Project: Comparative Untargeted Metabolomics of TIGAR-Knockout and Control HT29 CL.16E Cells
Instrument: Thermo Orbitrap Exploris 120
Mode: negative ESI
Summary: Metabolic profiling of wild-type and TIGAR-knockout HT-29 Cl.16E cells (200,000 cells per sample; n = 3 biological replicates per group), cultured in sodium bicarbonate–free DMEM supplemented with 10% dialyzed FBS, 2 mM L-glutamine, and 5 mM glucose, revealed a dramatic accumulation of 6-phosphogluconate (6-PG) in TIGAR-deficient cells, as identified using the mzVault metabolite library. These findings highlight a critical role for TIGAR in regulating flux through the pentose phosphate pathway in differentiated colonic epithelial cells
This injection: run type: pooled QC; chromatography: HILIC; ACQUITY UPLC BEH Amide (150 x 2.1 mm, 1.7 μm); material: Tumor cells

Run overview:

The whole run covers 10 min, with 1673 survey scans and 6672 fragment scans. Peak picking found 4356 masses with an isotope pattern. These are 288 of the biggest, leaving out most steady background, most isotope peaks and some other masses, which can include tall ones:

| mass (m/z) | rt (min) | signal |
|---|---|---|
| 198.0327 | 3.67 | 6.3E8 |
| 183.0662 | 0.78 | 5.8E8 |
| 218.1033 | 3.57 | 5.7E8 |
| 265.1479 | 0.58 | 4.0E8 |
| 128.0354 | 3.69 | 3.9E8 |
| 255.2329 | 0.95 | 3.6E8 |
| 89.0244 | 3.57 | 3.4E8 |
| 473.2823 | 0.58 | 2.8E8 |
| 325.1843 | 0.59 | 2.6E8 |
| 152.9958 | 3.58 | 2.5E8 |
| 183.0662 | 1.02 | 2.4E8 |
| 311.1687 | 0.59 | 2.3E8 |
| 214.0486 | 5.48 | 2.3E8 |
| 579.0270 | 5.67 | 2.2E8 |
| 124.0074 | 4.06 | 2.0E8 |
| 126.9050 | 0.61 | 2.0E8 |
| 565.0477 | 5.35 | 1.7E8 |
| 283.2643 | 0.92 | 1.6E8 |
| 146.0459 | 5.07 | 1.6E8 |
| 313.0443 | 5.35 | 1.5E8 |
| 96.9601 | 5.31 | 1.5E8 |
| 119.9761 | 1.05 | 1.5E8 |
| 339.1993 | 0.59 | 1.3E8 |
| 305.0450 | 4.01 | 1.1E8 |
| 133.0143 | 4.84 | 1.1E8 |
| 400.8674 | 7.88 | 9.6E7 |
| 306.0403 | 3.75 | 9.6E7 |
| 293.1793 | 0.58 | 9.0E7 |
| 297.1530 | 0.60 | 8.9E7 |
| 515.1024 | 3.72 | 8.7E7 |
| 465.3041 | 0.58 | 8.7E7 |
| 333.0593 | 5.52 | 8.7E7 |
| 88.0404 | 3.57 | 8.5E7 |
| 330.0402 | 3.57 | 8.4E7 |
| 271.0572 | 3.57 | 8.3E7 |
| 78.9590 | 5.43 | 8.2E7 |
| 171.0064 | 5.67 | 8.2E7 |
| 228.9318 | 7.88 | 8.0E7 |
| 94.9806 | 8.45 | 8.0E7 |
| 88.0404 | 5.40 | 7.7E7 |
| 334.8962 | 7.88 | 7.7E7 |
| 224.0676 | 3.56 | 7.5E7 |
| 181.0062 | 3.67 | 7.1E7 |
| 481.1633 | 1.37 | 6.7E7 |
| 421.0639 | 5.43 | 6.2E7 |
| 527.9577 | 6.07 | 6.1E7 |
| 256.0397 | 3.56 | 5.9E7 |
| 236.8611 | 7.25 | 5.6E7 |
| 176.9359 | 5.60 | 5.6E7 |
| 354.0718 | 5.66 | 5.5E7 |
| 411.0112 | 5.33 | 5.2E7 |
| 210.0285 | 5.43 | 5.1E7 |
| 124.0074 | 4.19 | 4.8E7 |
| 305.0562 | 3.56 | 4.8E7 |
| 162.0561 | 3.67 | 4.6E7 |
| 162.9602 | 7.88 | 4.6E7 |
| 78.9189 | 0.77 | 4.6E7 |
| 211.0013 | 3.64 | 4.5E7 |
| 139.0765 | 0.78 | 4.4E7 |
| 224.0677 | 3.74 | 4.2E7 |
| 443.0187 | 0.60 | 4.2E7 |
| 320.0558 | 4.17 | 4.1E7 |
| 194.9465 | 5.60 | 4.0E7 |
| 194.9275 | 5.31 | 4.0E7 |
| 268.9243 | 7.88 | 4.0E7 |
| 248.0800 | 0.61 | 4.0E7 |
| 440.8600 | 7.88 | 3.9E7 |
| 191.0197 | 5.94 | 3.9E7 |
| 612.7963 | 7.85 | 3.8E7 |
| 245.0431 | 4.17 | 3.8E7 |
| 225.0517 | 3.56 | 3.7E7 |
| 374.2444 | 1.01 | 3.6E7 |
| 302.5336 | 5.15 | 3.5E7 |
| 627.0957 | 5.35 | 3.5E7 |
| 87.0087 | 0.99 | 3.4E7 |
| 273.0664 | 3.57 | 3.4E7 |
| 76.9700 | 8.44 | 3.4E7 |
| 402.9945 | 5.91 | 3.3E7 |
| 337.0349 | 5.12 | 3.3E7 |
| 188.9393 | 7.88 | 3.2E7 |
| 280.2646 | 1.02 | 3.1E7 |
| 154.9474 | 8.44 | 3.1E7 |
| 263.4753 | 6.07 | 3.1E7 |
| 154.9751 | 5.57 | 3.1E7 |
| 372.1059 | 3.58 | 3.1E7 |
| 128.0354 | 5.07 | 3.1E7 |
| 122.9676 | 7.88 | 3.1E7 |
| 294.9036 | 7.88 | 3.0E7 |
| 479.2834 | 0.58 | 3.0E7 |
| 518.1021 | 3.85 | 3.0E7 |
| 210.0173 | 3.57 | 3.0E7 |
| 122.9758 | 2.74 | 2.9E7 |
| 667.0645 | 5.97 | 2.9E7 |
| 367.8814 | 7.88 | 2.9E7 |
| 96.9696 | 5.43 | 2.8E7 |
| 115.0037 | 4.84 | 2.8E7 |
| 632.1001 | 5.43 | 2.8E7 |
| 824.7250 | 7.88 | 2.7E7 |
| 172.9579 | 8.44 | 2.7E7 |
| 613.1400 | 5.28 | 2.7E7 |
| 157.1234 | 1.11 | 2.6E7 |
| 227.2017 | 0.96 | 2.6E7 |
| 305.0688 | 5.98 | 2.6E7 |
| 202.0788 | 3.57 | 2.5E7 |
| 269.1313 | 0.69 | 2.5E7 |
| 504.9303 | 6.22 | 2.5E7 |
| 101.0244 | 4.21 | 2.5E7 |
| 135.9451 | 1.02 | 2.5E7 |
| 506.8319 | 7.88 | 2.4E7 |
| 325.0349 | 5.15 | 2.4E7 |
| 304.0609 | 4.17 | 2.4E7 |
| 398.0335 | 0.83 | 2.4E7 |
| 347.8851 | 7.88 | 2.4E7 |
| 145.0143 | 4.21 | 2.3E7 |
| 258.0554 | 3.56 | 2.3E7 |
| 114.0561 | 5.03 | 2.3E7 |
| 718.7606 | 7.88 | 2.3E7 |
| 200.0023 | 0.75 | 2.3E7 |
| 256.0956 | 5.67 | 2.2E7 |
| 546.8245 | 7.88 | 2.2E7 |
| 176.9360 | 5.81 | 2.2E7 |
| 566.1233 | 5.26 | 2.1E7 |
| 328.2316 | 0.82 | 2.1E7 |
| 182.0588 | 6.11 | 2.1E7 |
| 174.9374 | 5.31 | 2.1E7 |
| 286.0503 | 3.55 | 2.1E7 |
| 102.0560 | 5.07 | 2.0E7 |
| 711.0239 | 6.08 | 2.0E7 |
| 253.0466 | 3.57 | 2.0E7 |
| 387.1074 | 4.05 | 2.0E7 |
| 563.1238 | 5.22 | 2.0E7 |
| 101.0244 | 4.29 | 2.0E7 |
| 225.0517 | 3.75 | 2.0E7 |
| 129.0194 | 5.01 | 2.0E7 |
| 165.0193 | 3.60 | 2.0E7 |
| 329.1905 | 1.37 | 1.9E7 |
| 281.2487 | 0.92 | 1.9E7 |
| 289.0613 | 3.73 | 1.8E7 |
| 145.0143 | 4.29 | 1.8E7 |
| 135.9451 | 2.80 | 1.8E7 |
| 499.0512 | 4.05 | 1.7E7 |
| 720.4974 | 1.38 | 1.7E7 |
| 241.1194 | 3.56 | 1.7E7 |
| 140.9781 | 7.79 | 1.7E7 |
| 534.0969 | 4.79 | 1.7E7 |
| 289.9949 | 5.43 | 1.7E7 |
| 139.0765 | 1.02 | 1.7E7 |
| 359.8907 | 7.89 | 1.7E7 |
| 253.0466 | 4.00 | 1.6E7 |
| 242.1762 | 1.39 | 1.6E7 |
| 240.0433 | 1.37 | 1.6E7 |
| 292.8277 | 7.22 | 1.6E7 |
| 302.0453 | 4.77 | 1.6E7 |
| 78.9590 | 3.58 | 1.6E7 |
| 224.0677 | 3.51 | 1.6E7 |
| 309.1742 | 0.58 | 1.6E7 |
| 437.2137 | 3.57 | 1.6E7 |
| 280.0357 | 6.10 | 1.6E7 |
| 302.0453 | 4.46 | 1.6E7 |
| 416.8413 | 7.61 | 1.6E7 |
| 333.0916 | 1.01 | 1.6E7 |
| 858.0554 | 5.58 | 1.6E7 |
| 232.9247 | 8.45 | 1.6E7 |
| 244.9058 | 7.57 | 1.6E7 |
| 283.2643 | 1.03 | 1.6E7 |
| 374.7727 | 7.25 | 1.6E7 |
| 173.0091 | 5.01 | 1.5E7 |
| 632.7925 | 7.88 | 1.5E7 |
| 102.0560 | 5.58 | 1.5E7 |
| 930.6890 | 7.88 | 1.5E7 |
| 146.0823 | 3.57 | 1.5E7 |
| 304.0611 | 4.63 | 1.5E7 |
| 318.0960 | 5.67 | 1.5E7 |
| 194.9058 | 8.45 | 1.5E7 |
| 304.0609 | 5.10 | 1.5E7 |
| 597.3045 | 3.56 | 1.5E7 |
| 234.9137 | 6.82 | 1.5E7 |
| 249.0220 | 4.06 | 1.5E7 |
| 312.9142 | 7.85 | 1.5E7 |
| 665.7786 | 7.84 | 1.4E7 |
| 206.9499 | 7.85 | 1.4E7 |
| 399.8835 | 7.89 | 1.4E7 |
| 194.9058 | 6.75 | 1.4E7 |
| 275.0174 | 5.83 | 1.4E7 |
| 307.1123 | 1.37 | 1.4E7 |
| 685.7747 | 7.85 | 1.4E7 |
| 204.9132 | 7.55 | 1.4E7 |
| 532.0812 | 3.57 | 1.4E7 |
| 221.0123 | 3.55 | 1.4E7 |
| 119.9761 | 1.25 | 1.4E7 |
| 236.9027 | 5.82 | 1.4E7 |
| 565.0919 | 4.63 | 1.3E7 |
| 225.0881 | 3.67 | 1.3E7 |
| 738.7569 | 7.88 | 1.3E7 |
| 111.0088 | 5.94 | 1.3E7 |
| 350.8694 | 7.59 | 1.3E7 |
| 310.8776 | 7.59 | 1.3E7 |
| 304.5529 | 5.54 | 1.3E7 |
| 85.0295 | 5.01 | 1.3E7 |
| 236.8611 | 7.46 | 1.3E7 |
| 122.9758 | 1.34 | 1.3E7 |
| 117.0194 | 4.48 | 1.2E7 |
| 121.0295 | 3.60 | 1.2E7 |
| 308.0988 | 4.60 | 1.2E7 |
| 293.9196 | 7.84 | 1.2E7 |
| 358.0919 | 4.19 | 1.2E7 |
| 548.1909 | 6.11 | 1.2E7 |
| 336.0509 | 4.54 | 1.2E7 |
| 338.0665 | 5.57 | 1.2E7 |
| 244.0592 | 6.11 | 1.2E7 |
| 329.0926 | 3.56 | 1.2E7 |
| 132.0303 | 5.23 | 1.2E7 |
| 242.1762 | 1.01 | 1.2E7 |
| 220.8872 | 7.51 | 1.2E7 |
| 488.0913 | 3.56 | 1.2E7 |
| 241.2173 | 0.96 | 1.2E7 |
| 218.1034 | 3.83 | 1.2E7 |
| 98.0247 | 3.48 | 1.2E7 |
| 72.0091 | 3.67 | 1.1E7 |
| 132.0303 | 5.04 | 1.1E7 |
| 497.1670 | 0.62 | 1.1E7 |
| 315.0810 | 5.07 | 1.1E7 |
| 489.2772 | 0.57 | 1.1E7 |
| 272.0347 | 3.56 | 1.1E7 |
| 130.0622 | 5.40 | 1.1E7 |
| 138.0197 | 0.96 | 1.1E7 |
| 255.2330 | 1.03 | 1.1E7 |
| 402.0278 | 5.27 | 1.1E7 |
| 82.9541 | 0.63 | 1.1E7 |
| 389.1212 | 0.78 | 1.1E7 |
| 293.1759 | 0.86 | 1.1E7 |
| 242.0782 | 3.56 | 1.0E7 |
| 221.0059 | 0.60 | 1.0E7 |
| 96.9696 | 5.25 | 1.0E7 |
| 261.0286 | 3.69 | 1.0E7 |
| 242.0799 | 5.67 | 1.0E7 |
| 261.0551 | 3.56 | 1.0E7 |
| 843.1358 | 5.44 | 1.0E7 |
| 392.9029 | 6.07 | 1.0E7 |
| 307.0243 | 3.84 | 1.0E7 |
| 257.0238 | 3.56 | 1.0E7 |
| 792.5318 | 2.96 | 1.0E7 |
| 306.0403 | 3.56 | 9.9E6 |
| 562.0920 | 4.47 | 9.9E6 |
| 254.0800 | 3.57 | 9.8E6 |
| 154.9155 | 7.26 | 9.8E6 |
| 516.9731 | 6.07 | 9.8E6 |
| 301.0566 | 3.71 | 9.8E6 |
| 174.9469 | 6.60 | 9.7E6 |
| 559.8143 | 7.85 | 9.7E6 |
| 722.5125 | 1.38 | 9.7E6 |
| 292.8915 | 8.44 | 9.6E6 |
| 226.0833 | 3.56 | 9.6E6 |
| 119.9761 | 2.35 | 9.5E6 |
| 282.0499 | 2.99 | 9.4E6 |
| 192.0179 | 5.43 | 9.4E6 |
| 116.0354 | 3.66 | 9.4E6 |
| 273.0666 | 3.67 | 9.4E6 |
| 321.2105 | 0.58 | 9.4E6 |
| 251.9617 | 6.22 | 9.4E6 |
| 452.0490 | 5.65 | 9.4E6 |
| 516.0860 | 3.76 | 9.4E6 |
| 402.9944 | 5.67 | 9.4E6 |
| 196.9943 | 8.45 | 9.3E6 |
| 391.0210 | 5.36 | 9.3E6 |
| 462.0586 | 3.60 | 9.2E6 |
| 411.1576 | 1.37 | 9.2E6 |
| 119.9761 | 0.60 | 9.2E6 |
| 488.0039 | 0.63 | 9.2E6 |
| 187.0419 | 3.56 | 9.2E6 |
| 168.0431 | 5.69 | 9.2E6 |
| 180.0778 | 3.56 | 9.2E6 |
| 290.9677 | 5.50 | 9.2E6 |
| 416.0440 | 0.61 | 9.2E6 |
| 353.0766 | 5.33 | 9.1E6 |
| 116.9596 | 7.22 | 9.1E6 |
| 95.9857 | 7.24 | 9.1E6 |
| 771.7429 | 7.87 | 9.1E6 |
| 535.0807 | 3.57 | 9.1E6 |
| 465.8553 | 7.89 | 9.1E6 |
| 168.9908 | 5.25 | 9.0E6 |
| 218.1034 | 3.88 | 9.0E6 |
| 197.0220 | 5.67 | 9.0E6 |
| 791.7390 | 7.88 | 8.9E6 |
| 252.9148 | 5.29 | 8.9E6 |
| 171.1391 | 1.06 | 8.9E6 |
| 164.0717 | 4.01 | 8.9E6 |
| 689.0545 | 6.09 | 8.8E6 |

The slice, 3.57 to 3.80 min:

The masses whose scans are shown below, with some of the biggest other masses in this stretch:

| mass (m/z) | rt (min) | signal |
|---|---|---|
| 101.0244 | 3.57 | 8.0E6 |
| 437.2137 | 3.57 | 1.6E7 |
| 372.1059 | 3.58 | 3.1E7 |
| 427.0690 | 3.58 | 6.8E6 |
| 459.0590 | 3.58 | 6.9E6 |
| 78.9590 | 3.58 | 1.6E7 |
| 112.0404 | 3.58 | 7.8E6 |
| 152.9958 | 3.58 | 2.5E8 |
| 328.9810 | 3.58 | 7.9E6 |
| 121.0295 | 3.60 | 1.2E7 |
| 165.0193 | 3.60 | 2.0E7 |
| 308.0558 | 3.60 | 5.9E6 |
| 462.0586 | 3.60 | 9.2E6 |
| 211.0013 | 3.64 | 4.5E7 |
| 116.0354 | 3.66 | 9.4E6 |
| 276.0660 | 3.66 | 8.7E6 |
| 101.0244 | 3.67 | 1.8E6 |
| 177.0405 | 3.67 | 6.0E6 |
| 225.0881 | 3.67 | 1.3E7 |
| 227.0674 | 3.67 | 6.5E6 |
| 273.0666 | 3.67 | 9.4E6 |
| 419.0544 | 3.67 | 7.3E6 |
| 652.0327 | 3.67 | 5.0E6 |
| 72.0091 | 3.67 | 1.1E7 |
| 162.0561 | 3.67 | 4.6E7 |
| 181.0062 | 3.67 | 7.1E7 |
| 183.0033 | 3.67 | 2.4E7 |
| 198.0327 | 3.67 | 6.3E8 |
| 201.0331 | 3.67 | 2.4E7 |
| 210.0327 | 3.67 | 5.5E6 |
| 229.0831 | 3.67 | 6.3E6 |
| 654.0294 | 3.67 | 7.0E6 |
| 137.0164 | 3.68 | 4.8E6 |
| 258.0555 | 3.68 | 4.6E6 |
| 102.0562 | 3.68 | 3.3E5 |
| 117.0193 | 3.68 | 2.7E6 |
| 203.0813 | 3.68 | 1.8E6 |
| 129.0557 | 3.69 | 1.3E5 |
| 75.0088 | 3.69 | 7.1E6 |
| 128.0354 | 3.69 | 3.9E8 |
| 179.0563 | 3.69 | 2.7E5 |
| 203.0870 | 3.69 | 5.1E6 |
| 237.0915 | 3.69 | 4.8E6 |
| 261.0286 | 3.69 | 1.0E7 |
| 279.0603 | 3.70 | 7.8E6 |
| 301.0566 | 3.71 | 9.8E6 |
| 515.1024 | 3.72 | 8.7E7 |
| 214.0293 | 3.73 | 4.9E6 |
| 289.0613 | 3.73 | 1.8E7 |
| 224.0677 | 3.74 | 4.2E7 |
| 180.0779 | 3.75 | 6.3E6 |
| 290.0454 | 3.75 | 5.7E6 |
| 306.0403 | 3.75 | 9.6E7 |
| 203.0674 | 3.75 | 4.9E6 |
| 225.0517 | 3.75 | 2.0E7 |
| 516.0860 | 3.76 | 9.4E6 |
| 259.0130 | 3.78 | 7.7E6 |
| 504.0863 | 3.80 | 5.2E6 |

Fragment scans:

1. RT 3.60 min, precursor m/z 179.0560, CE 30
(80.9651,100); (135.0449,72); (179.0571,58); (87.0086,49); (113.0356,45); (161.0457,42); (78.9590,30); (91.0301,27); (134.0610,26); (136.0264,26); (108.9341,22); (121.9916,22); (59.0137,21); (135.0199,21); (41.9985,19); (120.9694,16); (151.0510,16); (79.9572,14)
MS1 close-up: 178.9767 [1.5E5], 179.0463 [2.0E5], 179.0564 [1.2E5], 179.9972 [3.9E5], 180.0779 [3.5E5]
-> Best ion formula, uncertain: C6H11O6-. Some main peaks are unassigned, so the spectrum may be mixed. The spectrum may be mixed.

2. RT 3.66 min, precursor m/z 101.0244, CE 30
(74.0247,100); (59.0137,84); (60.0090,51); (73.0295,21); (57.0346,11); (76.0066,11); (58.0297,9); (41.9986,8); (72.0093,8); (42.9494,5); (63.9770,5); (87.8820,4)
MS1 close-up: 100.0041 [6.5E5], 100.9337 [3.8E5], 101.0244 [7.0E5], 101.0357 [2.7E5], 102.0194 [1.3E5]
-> Ion C4H5O3-, likely [M-H]- of C4H6O3; structure open. Some main peaks are unassigned, so the spectrum may be mixed. The spectrum may be mixed.

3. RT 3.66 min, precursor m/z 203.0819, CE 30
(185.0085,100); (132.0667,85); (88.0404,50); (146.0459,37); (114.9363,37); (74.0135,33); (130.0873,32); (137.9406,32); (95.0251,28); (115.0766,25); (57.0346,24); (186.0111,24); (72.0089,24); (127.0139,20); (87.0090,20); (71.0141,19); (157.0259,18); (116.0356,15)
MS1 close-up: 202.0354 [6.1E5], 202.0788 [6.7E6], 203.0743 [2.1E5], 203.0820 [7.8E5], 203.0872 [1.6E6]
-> By mass alone: 146.0459 C5H8NO4-, 132.0667 C5H10NO3-, 95.0251 C4H3N2O-, 88.0404 C3H6NO2-, 72.0089 C2H2NO2-, 71.0141 C3H3O2-, 57.0346 C3H5O-. Formula: undetermined. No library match. The spectrum may be mixed.

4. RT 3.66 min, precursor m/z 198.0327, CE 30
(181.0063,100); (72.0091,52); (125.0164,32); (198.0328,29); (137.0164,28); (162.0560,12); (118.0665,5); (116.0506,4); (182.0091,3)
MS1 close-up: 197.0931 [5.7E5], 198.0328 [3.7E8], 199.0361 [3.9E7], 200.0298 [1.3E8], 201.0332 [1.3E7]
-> Composition C9H9ClNO2-; not identified further. (p = 1.00). Likely class: Carboxylic acids and derivatives.
Annotated peaks: m/z 72.0091 C2H2NO2- | m/z 116.0506 C8H6N- (loss of CH3ClO2) | m/z 118.0665 C8H8N- (loss of CHClO2) | m/z 125.0164 C7H6Cl- (loss of C2H3NO2) | m/z 137.0164 C8H6Cl- (loss of CH3NO2) | m/z 162.0560 C9H8NO2- (loss of HCl) | m/z 181.0063 C9H6ClO2- (loss of NH3) | m/z 198.0328 C9H9ClNO2- precursor

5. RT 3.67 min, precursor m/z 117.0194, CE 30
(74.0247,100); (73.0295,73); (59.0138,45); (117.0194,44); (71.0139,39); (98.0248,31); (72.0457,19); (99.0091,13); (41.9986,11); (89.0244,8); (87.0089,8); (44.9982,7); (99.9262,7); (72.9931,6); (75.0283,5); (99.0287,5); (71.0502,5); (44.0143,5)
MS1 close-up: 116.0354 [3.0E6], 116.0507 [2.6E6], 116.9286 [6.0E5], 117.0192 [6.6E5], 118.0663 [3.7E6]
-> Composition C4H5O4-; not identified further. (p = 1.00) The spectrum may be mixed.
Annotated peaks: m/z 44.9982 CHO2- (loss of C3H4O2) | m/z 59.0138 C2H3O2- (loss of C2H2O2) | m/z 71.0139 C3H3O2- (loss of CH2O2) | m/z 72.9931 C2HO3- (loss of C2H4O) | m/z 73.0295 C3H5O2- (loss of CO2) | m/z 87.0089 C3H3O3- (loss of CH2O) | m/z 89.0244 C3H5O3- (loss of CO) | m/z 99.0091 C4H3O3- (loss of H2O) | m/z 117.0194 C4H5O4- precursor

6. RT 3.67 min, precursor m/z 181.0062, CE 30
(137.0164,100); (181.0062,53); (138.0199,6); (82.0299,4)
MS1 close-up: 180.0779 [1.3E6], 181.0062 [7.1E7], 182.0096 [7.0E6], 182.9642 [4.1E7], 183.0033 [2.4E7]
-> Elutes with scan 4, whose fragments include this mass, so it may be a piece formed before the scan. Without that clue: Ion C9H6ClO2-, likely [M-H]- of C9H7ClO2; structure open. (p = 0.99).
Structure candidates for C9H7ClO2 [M-H]-, most likely first: 4-chlorocinnamic acid, O=C(O)C=Cc1ccc(Cl)cc1, p=0.16 | other, p=0.84
Annotated peaks: m/z 137.0164 C8H6Cl- (loss of CO2) | m/z 181.0062 C9H6ClO2- precursor

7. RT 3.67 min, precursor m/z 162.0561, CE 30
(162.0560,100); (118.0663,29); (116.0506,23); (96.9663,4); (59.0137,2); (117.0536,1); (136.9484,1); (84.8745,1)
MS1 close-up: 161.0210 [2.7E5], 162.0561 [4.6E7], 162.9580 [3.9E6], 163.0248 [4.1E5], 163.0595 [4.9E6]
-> Elutes with scan 4, whose fragments include this mass, so it may be a piece broken off in the ion source. From this scan alone: Composition C9H8NO2-; not identified further. (p = 1.00).
Annotated peaks: m/z 59.0137 C2H3O2- | m/z 116.0506 C8H6N- (loss of CH2O2) | m/z 118.0663 C8H8N- (loss of CO2) | m/z 162.0560 C9H8NO2- precursor

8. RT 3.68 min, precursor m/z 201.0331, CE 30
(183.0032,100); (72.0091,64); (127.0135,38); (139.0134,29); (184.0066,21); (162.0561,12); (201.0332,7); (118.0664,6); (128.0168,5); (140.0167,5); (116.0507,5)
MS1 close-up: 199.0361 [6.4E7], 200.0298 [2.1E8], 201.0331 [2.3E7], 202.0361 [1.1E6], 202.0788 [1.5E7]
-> By mass alone: 72.0091 C2H2NO2-. Formula: undetermined. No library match.

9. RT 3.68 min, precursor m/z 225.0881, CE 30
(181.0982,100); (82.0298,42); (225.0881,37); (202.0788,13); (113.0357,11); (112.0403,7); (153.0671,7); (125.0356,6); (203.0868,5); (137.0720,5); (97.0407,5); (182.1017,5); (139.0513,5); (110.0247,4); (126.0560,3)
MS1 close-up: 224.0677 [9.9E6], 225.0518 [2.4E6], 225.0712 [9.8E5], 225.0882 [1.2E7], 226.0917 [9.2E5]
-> Likely PyroGlu-Pro, O=C1CCC(C(=O)N2CCCC2C(=O)O)N1 or a close isomer (C10H14N2O4, [M-H]-). (p = 0.82). Likely class: Carboxylic acids and derivatives.
Annotated peaks: m/z 82.0298 C4H4NO- | m/z 97.0407 C4H5N2O- | m/z 110.0247 C5H4NO2- | m/z 112.0403 C5H6NO2- | m/z 113.0357 C4H5N2O2- | m/z 125.0356 C5H5N2O2- | m/z 137.0720 C7H9N2O- (loss of C3H4O3) | m/z 139.0513 C6H7N2O2- (loss of C4H6O2) | m/z 153.0671 C7H9N2O2- (loss of C3H4O2) | m/z 181.0982 C9H13N2O2- (loss of CO2) | m/z 225.0881 C10H13N2O4- precursor

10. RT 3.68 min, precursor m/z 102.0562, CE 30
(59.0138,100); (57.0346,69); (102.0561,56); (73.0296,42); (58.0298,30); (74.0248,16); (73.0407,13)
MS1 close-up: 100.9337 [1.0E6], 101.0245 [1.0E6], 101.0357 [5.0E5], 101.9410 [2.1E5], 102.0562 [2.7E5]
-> Ion C4H8NO2-, likely [M-H]- of C4H9NO2; structure open. (p = 0.91).
Annotated peaks: m/z 57.0346 C3H5O- (loss of CH3NO) | m/z 58.0298 C2H4NO- (loss of C2H4O) | m/z 59.0138 C2H3O2- (loss of C2H5N) | m/z 73.0296 C3H5O2- (loss of CH3N) | m/z 74.0248 C2H4NO2- (loss of C2H4) | m/z 102.0561 C4H8NO2- precursor

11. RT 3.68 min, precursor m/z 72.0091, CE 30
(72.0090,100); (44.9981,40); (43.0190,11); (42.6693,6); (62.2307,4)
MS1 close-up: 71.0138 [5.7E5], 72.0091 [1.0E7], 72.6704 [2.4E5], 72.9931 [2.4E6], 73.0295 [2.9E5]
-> Elutes with scan 4, whose fragments include this mass, so it may be a piece broken off in the ion source. Going by this scan only: Best ion formula, uncertain: C2H2NO2-. Another ion of the same compound would help confirm this. (p = 0.89).
Annotated peaks: m/z 44.9981 CHO2- (loss of HCN) | m/z 72.0090 C2H2NO2- precursor

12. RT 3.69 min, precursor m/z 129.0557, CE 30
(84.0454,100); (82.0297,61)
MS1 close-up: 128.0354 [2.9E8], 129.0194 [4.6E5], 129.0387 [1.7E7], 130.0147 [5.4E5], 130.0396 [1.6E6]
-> Composition C6H9O3-; not identified further. This scan alone may not settle the call.

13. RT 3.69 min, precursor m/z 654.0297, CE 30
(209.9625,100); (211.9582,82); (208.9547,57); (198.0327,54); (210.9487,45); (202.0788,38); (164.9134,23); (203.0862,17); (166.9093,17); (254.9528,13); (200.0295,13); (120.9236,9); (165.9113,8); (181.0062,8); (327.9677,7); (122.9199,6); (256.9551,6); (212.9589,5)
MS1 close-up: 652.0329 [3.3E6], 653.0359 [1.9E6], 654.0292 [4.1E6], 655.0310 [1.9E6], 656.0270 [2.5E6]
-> Likely inorganic or metal-containing ion. (p = 0.80)

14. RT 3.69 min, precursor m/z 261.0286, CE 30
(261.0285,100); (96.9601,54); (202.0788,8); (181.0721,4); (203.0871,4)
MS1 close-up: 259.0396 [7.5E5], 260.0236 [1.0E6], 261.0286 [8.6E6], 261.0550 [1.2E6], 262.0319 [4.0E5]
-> Comes out with scan 4, and together they fit one molecule, C9H10ClNO2, as [M-H]- there and [M+NO3]- here. Without that clue: Best ion formula, uncertain: C6H13O9S-. (p = 0.55).
Annotated peaks: m/z 96.9601 HO4S- | m/z 181.0721 C6H13O6- (loss of SO3) | m/z 261.0285 C6H13O9S- precursor

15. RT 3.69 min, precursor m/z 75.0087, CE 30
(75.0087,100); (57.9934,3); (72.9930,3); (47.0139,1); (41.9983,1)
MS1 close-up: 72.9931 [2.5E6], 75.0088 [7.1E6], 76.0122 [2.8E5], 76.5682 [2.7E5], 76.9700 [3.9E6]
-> Ion C2H3O3-, likely [M-H]- of C2H4O3; structure open.

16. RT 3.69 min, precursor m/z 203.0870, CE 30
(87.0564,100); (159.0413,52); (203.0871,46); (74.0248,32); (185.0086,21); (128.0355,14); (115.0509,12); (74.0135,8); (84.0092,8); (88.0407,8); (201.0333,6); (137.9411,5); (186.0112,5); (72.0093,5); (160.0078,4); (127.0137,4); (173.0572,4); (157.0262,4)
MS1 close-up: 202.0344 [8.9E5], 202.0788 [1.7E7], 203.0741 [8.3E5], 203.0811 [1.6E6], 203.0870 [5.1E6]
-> By mass alone: 115.0509 C4H7N2O2-, 88.0407 C3H6NO2-, 87.0564 C3H7N2O-, 84.0092 C3H2NO2-, 74.0248 C2H4NO2-. Formula: undetermined. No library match.

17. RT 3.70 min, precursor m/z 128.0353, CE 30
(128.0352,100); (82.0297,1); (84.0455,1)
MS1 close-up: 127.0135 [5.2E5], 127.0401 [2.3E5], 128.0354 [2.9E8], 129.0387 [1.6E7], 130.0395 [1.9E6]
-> Composition C5H6NO3-; not identified further. (p = 1.00). Likely class: Carboxylic acids and derivatives. Possibly formed in the source.
Annotated peaks: m/z 82.0297 C4H4NO- (loss of CH2O2) | m/z 84.0455 C4H6NO- (loss of CO2) | m/z 128.0352 C5H6NO3- precursor

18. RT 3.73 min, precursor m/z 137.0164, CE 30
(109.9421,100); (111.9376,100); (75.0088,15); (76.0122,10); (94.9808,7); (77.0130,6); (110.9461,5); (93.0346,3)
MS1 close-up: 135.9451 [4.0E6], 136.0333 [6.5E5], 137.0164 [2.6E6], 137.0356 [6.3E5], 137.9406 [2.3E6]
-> Elutes with scan 6, whose fragments include this mass, so it may be a piece formed before the scan. From this scan alone: Composition C8H6Cl-; not identified further. Possibly formed in the source.

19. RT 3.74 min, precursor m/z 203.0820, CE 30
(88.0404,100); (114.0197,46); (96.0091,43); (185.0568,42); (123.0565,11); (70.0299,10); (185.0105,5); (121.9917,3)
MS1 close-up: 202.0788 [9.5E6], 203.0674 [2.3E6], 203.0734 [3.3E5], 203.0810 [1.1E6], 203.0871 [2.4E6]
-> By mass alone: 123.0565 C6H7N2O-, 96.0091 C4H2NO2-, 88.0404 C3H6NO2-, 70.0299 C3H4NO-. Formula: undetermined. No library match. The spectrum may be mixed.

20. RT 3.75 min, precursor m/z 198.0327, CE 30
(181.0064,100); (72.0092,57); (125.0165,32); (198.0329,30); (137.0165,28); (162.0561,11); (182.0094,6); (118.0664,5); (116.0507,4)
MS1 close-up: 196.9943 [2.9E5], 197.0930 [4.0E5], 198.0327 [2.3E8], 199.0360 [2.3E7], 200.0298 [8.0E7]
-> Composition C9H9ClNO2-; not identified further. (p = 1.00). Likely class: Carboxylic acids and derivatives.
Annotated peaks: m/z 72.0092 C2H2NO2- | m/z 116.0507 C8H6N- (loss of CH3ClO2) | m/z 118.0664 C8H8N- (loss of CHClO2) | m/z 125.0165 C7H6Cl- (loss of C2H3NO2) | m/z 137.0165 C8H6Cl- (loss of CH3NO2) | m/z 162.0561 C9H8NO2- (loss of HCl) | m/z 181.0064 C9H6ClO2- (loss of NH3) | m/z 198.0329 C9H9ClNO2- precursor

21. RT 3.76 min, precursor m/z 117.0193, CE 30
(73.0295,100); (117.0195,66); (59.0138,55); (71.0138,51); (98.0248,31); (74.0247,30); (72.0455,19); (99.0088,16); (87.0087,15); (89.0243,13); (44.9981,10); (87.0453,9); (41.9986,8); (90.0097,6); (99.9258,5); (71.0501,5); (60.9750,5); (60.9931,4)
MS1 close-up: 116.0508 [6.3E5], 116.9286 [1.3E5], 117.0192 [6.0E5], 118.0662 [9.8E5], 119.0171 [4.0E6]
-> Composition C4H5O4-; not identified further. (p = 1.00).
Annotated peaks: m/z 44.9981 CHO2- (loss of C3H4O2) | m/z 59.0138 C2H3O2- (loss of C2H2O2) | m/z 60.9931 CHO3- (loss of C3H4O) | m/z 71.0138 C3H3O2- (loss of CH2O2) | m/z 73.0295 C3H5O2- (loss of CO2) | m/z 87.0087 C3H3O3- (loss of CH2O) | m/z 89.0243 C3H5O3- (loss of CO) | m/z 99.0088 C4H3O3- (loss of H2O) | m/z 117.0195 C4H5O4- precursor

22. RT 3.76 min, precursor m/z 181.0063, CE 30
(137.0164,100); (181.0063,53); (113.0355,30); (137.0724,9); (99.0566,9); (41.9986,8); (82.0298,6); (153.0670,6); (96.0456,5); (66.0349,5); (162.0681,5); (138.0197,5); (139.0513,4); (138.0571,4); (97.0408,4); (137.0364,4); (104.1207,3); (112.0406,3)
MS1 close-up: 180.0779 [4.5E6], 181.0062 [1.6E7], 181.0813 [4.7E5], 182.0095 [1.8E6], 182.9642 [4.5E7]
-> Comes out with scan 4, which has this ion among its fragments, so it may be a piece broken off in the ion source. Without that clue: Ion C9H6ClO2-, likely [M-H]- of C9H7ClO2; structure open. (p = 0.96).
Structure candidates for C9H7ClO2 [M-H]-, most likely first: 4-chlorocinnamic acid, O=C(O)C=Cc1ccc(Cl)cc1, p=0.36 | 3-(2-chlorophenyl)prop-2-enoic acid, O=C(O)C=Cc1ccccc1Cl, p=0.05 | other, p=0.59
Annotated peaks: m/z 137.0164 C8H6Cl- (loss of CO2) | m/z 181.0063 C9H6ClO2- precursor

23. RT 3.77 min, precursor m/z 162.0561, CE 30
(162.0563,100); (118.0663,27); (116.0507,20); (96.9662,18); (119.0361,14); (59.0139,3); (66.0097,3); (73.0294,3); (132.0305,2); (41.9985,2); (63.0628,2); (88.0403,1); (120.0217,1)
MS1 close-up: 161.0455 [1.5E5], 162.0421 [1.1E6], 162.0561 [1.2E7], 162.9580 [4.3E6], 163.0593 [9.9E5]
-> Appears at about the same time as scan 4, whose fragments include this mass, so it may be a piece broken off in the ion source. Without that clue: Composition C9H8NO2-; not identified further. (p = 1.00).
Annotated peaks: m/z 41.9985 CNO- | m/z 59.0139 C2H3O2- | m/z 73.0294 C3H5O2- (loss of C6H3N) | m/z 116.0507 C8H6N- (loss of CH2O2) | m/z 118.0663 C8H8N- (loss of CO2) | m/z 162.0563 C9H8NO2- precursor

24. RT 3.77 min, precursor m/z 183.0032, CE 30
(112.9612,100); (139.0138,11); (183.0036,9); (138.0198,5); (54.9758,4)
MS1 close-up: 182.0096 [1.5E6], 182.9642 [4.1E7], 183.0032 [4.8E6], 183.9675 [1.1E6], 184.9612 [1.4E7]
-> Composition C9H6ClO2-; not identified further. The selected precursor is its M+2 isotope peak. The spectrum may be mixed.

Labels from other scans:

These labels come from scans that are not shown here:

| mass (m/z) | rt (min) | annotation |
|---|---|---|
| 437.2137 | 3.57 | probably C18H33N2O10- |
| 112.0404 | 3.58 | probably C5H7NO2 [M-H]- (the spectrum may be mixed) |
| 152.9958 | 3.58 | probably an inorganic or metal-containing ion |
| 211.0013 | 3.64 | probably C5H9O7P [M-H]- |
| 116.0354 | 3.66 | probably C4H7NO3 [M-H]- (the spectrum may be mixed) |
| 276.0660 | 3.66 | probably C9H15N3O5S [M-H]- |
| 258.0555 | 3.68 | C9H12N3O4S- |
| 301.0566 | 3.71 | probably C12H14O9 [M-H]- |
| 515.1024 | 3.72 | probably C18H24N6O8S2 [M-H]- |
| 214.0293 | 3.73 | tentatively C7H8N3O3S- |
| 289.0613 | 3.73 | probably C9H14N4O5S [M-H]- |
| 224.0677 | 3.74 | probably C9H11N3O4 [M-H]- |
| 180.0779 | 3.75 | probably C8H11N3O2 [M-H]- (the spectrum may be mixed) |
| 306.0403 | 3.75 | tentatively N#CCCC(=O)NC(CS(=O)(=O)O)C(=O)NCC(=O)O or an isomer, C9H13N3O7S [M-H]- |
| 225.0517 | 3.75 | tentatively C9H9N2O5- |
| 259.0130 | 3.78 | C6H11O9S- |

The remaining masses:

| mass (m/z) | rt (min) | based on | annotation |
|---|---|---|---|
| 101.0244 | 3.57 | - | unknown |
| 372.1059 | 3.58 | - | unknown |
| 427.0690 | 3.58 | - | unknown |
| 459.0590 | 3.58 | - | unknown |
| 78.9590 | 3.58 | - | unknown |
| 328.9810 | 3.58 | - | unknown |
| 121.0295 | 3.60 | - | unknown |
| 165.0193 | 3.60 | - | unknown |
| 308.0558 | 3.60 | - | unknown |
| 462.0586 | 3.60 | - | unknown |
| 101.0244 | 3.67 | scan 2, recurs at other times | probably C4H6O3 [M-H]- (the spectrum may be mixed) (perhaps background, or a peak's tail) |
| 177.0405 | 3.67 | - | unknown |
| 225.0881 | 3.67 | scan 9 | likely PyroGlu-Pro or an isomer, C10H14N2O4 [M-H]- |
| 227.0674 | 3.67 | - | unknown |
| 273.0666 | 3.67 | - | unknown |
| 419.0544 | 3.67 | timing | probably [2M+Na-2H]- of the molecule that gives 198.0327 (C9H10ClNO2) |
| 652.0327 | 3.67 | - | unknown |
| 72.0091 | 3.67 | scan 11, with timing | C2H2NO2-, probably an in-source fragment of the molecule that gives 198.0327 (C9H10ClNO2) |
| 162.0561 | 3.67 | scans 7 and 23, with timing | C9H8NO2-, probably an in-source fragment of the molecule that gives 198.0327 (C9H10ClNO2) |
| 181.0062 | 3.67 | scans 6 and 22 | probably C9H7ClO2 [M-H]- |
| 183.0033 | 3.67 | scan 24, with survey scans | probably an isotope peak of 181.0062 |
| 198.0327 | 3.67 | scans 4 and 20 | C9H9ClNO2-, which with 419.0544, 72.0091 and 162.0561 fits [M-H]- of C9H10ClNO2 |
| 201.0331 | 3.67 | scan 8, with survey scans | probably an isotope peak of 198.0327 |
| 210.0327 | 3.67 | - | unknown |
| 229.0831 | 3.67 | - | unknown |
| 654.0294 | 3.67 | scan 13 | probably an inorganic or metal-containing ion |
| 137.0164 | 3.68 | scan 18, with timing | C8H6Cl-, probably an in-source fragment of the molecule that gives 181.0062 (C9H7ClO2) |
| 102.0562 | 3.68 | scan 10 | probably C4H9NO2 [M-H]- |
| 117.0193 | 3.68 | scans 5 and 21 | C4H5O4- (the spectrum may be mixed) |
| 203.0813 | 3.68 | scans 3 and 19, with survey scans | probably an isotope peak of 202.0788 |
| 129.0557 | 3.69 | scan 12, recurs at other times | probably C6H9O3- (perhaps background, or a peak's tail) |
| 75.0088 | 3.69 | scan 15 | probably C2H4O3 [M-H]- |
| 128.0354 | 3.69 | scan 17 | C5H6NO3- |
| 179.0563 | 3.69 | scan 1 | tentatively C6H11O6- (the spectrum may be mixed) |
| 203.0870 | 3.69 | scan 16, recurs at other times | unknown (perhaps background, or a peak's tail) |
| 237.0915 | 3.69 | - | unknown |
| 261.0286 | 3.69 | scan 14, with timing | tentatively C6H13O9S-, though it may just be [M+NO3]- of the molecule that gives 198.0327 (C9H10ClNO2) |
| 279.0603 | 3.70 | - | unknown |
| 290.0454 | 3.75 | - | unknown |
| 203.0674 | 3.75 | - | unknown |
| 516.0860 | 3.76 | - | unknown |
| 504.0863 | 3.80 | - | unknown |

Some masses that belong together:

- At 3.67 min, 2 masses probably come from one molecule, C9H7ClO2: 181.0062 [M-H]- and 137.0164 fragment.
- At 3.67 min, 4 masses probably come from one molecule, C9H10ClNO2: 198.0327 [M-H]-, 419.0544 [2M+Na-2H]-, 72.0091 fragment and 162.0561 fragment.